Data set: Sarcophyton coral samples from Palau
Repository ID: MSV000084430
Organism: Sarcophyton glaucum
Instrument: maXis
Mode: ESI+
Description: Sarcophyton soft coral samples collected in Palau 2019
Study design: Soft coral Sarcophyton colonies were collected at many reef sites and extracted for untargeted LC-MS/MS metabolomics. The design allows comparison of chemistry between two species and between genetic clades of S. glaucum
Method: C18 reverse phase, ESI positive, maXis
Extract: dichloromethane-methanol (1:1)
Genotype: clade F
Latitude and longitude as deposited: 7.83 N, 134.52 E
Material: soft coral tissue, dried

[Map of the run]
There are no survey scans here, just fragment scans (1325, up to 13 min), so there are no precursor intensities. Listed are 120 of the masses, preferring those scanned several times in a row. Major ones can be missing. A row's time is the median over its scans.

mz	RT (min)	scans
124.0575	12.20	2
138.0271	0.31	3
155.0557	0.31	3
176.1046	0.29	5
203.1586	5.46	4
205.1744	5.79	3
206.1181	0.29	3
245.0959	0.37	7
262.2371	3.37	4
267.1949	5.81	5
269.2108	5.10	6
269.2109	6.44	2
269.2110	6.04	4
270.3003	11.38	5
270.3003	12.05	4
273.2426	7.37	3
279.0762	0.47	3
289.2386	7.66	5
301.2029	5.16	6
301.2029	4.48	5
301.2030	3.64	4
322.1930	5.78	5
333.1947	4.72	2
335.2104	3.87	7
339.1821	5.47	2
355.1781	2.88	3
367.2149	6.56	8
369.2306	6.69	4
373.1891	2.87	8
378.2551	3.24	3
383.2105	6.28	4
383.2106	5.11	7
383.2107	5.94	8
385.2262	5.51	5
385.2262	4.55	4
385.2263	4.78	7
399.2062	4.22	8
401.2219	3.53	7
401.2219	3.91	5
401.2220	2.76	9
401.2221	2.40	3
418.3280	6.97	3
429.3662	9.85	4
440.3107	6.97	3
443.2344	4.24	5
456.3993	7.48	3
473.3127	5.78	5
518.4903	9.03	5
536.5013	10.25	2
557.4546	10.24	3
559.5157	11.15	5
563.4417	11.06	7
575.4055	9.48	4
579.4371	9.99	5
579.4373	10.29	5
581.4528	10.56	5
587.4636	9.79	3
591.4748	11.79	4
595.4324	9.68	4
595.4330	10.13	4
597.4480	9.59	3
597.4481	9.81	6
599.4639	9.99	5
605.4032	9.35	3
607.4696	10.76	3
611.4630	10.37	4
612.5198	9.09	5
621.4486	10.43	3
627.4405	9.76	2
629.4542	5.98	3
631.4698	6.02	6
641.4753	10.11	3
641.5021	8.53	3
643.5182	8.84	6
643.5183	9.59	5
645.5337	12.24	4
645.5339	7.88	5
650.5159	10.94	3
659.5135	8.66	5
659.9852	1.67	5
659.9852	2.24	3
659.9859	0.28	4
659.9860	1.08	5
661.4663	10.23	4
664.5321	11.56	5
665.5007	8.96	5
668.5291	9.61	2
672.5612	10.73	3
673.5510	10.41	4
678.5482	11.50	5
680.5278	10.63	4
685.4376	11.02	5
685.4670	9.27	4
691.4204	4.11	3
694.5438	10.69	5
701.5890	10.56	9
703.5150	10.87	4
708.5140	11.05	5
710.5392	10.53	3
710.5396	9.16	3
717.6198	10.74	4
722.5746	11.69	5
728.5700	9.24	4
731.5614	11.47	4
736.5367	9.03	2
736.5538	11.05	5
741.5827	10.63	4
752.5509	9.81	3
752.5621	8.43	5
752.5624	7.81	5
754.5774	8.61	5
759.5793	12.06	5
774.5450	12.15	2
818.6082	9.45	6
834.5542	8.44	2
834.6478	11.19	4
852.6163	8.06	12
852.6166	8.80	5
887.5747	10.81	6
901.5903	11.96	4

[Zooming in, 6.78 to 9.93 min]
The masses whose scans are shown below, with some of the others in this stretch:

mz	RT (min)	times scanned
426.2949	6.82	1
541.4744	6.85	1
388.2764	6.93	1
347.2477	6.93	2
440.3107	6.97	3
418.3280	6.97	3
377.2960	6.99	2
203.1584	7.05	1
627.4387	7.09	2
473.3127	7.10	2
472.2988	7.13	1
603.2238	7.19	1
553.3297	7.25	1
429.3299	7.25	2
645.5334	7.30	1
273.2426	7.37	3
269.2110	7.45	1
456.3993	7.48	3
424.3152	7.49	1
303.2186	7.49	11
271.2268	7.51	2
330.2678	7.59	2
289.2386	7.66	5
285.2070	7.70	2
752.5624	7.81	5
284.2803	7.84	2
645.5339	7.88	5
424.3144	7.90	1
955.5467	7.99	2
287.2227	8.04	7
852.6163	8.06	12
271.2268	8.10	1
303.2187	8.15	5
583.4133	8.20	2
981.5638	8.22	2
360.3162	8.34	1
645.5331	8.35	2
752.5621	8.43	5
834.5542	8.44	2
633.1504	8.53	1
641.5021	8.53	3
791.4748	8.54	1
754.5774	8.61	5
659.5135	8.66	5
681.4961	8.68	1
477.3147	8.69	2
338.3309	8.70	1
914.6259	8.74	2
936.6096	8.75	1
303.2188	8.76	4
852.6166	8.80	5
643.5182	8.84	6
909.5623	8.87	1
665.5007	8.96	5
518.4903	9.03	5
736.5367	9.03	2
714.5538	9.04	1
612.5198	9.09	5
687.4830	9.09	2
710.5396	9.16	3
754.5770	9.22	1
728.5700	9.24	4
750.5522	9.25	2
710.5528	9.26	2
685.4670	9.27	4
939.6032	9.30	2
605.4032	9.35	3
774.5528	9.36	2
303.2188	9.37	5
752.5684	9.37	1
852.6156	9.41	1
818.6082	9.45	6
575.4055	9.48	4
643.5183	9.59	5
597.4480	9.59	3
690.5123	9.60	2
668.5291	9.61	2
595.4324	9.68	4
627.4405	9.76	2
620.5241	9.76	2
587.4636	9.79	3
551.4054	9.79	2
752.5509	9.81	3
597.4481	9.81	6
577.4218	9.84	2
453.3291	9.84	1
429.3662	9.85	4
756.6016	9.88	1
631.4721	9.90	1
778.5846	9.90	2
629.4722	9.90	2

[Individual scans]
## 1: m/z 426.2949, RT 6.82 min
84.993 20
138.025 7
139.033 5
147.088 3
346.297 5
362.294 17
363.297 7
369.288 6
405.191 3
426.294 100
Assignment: Unknown.

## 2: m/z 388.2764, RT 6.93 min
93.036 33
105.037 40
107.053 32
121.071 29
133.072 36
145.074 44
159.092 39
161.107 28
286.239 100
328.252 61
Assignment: Fragments with one fitting formula: 161.107 C10H13N2+.

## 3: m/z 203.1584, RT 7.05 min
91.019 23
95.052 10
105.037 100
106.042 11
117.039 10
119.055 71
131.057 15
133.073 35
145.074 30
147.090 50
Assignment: Unknown.

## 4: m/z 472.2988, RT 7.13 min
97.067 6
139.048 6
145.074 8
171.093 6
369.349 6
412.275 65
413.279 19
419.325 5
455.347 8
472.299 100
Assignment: Unknown.

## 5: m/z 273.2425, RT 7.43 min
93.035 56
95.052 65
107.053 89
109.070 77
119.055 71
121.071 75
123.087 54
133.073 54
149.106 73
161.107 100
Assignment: No annotation.

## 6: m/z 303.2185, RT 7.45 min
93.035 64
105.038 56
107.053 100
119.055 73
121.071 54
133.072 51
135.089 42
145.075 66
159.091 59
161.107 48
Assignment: Fragments with one fitting formula: 161.107 C10H13N2+.

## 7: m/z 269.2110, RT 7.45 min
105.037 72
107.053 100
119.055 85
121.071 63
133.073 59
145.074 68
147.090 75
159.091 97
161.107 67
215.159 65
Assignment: No annotation.

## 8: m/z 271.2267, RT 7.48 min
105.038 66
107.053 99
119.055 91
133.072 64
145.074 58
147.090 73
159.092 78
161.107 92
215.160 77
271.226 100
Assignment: No annotation.

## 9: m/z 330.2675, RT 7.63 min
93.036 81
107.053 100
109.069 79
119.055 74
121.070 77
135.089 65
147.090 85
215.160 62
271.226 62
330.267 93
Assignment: No confident match or formula.

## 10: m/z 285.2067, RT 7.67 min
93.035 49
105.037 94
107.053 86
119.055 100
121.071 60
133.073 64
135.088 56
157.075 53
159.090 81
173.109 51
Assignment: No confident match or formula.

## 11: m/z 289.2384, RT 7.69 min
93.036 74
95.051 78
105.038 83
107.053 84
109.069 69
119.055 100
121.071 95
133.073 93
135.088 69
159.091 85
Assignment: Not annotated.

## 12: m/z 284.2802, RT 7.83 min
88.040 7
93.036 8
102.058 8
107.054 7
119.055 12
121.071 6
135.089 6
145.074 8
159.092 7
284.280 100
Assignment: No confident match or formula.

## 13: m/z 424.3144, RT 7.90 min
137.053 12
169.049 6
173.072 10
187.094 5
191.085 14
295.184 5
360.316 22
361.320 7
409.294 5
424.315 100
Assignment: Not annotated.

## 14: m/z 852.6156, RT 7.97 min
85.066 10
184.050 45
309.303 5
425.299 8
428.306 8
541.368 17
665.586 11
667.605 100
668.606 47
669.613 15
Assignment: Ion formula probably C48H87NO9P+. Confidence 0.52.
Peak formulas, by exact mass:
667.605: C45H79O3+ (C3H8NO6P lost)

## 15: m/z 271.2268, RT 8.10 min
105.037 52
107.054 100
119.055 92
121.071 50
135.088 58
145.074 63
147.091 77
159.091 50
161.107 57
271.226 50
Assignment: Unknown.

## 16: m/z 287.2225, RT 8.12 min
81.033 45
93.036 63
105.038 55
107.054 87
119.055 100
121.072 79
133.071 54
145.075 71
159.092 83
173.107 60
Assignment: Fragments with one fitting formula: 173.107 C11H13N2+, 81.033 C5H5O+.

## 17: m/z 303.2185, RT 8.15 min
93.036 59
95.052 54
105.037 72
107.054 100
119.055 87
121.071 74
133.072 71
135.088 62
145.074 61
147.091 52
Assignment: Unknown.

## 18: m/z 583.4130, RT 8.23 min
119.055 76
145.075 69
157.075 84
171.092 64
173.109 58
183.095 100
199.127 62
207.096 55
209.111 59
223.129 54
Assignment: Fragments with one fitting formula: 171.092 C11H11N2+.

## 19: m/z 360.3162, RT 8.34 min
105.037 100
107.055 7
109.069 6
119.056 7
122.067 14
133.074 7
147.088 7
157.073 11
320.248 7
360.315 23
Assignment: No annotation.

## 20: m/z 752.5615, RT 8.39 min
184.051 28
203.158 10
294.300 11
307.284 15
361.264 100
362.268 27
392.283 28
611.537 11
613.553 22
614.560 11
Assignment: Ion formula probably C43H79NO7P+. This scan alone may not settle the call.

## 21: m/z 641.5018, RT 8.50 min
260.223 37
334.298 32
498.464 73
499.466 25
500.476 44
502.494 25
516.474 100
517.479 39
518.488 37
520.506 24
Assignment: Unassigned.

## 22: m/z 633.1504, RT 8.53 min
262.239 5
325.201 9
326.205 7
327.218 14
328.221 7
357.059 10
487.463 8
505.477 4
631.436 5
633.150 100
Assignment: Unassigned.

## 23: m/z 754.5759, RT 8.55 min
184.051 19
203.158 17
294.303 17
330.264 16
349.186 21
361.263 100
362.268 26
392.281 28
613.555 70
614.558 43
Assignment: Ion formula probably C43H81NO7P+.

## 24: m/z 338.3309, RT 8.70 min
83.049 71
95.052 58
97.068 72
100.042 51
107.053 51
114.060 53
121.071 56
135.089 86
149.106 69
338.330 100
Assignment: Fragments with one fitting formula: 83.049 C5H7O+.

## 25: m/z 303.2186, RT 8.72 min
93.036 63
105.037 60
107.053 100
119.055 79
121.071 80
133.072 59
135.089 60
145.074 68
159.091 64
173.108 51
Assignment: No confident match or formula.

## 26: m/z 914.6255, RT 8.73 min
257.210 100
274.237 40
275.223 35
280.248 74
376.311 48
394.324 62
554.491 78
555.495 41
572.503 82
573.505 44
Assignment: No confident match or formula.

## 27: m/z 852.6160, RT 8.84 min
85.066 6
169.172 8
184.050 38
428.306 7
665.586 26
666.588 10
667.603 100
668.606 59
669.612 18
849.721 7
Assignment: Ion formula probably C48H87NO9P+. Confidence 0.52.
Peak formulas, by exact mass:
85.066: C5H9O+
667.603: C45H79O3+ (C3H8NO6P lost)

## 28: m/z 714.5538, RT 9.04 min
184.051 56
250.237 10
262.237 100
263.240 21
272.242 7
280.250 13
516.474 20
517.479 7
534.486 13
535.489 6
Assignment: Probably HexCer 34:2;O3, C40H75NO9, as [M+H]+. Confidence 0.76.
Peak formulas, by exact mass:
262.237: C14H32NO3+
534.486: C34H64NO3+ (C6H12O6 lost)

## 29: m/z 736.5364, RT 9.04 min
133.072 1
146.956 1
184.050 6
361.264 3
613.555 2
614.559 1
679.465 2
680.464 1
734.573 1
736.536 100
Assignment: Elutes with scan 28, and the two masses fit one molecule, C40H75NO9, as [M+H]+ there and [M+Na]+ here. The ion is then C40H75NNaO9+.

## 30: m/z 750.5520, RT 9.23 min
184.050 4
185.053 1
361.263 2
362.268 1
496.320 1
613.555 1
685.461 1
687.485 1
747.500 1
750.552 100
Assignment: Ion formula probably C41H77NNaO9+. Another ion of the same compound would help confirm this.

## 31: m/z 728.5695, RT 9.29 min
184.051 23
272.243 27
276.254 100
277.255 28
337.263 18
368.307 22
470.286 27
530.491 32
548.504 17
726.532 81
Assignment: Probably HexCer 35:2;O3, C41H77NO9, as [M+H]+. Confidence 0.88.
Peak formulas, by exact mass:
184.051: C12H8O2+•
276.254: C15H34NO3+
368.307: C26H40O+•
470.286: C25H42O8+•
548.504: C35H66NO3+ (C6H12O6 lost)

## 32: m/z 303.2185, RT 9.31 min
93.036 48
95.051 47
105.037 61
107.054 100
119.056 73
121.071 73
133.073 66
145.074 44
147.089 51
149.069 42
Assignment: Unknown.

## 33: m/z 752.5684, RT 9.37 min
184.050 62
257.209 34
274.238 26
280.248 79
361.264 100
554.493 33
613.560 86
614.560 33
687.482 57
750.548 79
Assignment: Ion formula probably C43H78NO9+.

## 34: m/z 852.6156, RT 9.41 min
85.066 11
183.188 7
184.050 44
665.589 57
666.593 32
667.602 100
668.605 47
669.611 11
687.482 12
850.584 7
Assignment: Ion formula probably C48H87NO9P+. Confidence 0.52.
Peak formulas, by exact mass:
665.589: C45H77O3+ (C3H10NO6P lost)
666.593: C41H81NO3P+ (C7H6O6 lost)
667.602: C45H79O3+ (C3H8NO6P lost)

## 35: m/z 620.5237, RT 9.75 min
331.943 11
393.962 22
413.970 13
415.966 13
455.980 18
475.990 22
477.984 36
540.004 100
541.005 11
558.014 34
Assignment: Likely inorganic or metal-containing ion. Confidence 0.80.

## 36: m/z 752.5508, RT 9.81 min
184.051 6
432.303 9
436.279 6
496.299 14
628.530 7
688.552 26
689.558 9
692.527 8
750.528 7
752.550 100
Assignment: Mass differences fit C2H4O2 to 692.527.

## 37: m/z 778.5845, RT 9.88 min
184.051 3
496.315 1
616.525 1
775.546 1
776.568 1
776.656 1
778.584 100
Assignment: Ion formula probably C43H81NNaO9+. Another ion of the same compound would help confirm this. Confidence 0.65.
Peak formulas, by exact mass:
184.051: C12H8O2+•
778.584: C43H81NNaO9+ precursor

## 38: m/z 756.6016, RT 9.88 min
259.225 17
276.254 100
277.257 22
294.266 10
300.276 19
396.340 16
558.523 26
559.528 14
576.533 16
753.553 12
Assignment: Ion formula probably C43H82NO9+. This scan alone may not settle the call. Confidence 0.73.
Peak formulas, by exact mass:
276.254: C15H34NO3+
396.340: C28H44O+•
558.523: C37H68NO2+ (C6H14O7 lost)
559.528: C34H71O5+ (C9H11NO4 lost)

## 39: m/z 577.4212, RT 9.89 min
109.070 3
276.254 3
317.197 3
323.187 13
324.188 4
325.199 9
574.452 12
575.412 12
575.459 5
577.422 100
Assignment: No annotation.

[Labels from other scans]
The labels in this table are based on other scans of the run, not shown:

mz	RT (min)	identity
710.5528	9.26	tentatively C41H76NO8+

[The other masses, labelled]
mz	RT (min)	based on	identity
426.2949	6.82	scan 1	unlabelled
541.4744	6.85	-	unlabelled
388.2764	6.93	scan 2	unlabelled
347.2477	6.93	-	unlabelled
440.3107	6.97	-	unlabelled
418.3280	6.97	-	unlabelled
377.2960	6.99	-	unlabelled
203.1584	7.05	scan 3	unlabelled
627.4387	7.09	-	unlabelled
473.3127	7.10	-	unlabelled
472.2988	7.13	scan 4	unlabelled
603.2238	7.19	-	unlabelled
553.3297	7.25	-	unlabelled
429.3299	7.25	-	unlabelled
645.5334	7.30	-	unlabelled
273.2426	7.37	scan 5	unlabelled
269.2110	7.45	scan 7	unlabelled
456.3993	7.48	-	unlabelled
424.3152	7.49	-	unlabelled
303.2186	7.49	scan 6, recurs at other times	unlabelled (perhaps background, or a peak's tail)
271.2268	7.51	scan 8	unlabelled
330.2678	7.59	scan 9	unlabelled
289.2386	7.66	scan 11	unlabelled
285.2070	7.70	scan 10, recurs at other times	unlabelled (perhaps background, or a peak's tail)
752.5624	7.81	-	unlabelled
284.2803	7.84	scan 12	unlabelled
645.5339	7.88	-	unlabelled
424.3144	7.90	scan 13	unlabelled
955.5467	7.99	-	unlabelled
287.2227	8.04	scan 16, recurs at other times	unlabelled (perhaps background, or a peak's tail)
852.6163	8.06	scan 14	tentatively C48H87NO9P+
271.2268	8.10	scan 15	unlabelled
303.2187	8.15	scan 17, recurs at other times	unlabelled (perhaps background, or a peak's tail)
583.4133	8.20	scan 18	unlabelled
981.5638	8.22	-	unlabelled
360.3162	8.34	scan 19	unlabelled
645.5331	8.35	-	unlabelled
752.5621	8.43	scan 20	tentatively C43H79NO7P+
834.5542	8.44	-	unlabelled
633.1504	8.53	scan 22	unlabelled
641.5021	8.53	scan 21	unlabelled
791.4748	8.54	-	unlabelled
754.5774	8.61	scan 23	tentatively C43H81NO7P+
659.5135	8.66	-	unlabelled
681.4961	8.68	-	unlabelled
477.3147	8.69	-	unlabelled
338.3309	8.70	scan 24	unlabelled
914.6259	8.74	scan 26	unlabelled
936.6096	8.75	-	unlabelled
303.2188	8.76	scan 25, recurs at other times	unlabelled (perhaps background, or a peak's tail)
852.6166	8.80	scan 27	tentatively C48H87NO9P+
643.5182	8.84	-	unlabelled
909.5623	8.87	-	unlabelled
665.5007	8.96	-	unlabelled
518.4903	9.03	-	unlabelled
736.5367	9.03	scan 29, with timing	probably [M+Na]+ of the molecule that gives 714.5538 (likely HexCer 34:2;O3)
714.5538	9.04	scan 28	likely HexCer 34:2;O3, C40H75NO9 [M+H]+
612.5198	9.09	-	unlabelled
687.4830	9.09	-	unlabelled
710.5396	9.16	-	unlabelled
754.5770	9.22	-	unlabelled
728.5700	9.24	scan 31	likely HexCer 35:2;O3, C41H77NO9 [M+H]+
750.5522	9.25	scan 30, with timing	probably [M+Na]+ of the molecule that gives 728.5700 (likely HexCer 35:2;O3)
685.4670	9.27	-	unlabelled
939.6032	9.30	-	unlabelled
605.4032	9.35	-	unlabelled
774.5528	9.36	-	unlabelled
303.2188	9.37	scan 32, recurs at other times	unlabelled (perhaps background, or a peak's tail)
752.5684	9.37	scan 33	tentatively C43H78NO9+
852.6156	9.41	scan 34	tentatively C48H87NO9P+
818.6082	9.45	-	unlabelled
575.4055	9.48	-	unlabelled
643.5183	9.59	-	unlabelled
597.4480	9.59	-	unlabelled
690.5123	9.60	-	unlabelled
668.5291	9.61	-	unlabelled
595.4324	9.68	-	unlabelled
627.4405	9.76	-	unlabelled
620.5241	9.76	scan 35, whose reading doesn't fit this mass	unlabelled
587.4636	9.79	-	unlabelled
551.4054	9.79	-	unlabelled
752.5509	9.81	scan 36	unlabelled
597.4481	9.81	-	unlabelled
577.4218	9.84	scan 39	unlabelled
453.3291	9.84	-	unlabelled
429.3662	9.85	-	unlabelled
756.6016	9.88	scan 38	tentatively C43H82NO9+
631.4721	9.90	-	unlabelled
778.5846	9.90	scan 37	tentatively C43H81NNaO9+
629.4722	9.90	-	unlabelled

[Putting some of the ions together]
- At 9.04 min, 2 masses probably come from one molecule, likely HexCer 34:2;O3 (C40H75NO9): 714.5538 [M+H]+ and 736.5367 [M+Na]+.
- At 9.24 min, 2 masses probably come from one molecule, likely HexCer 35:2;O3 (C41H77NO9): 728.5700 [M+H]+ and 750.5522 [M+Na]+.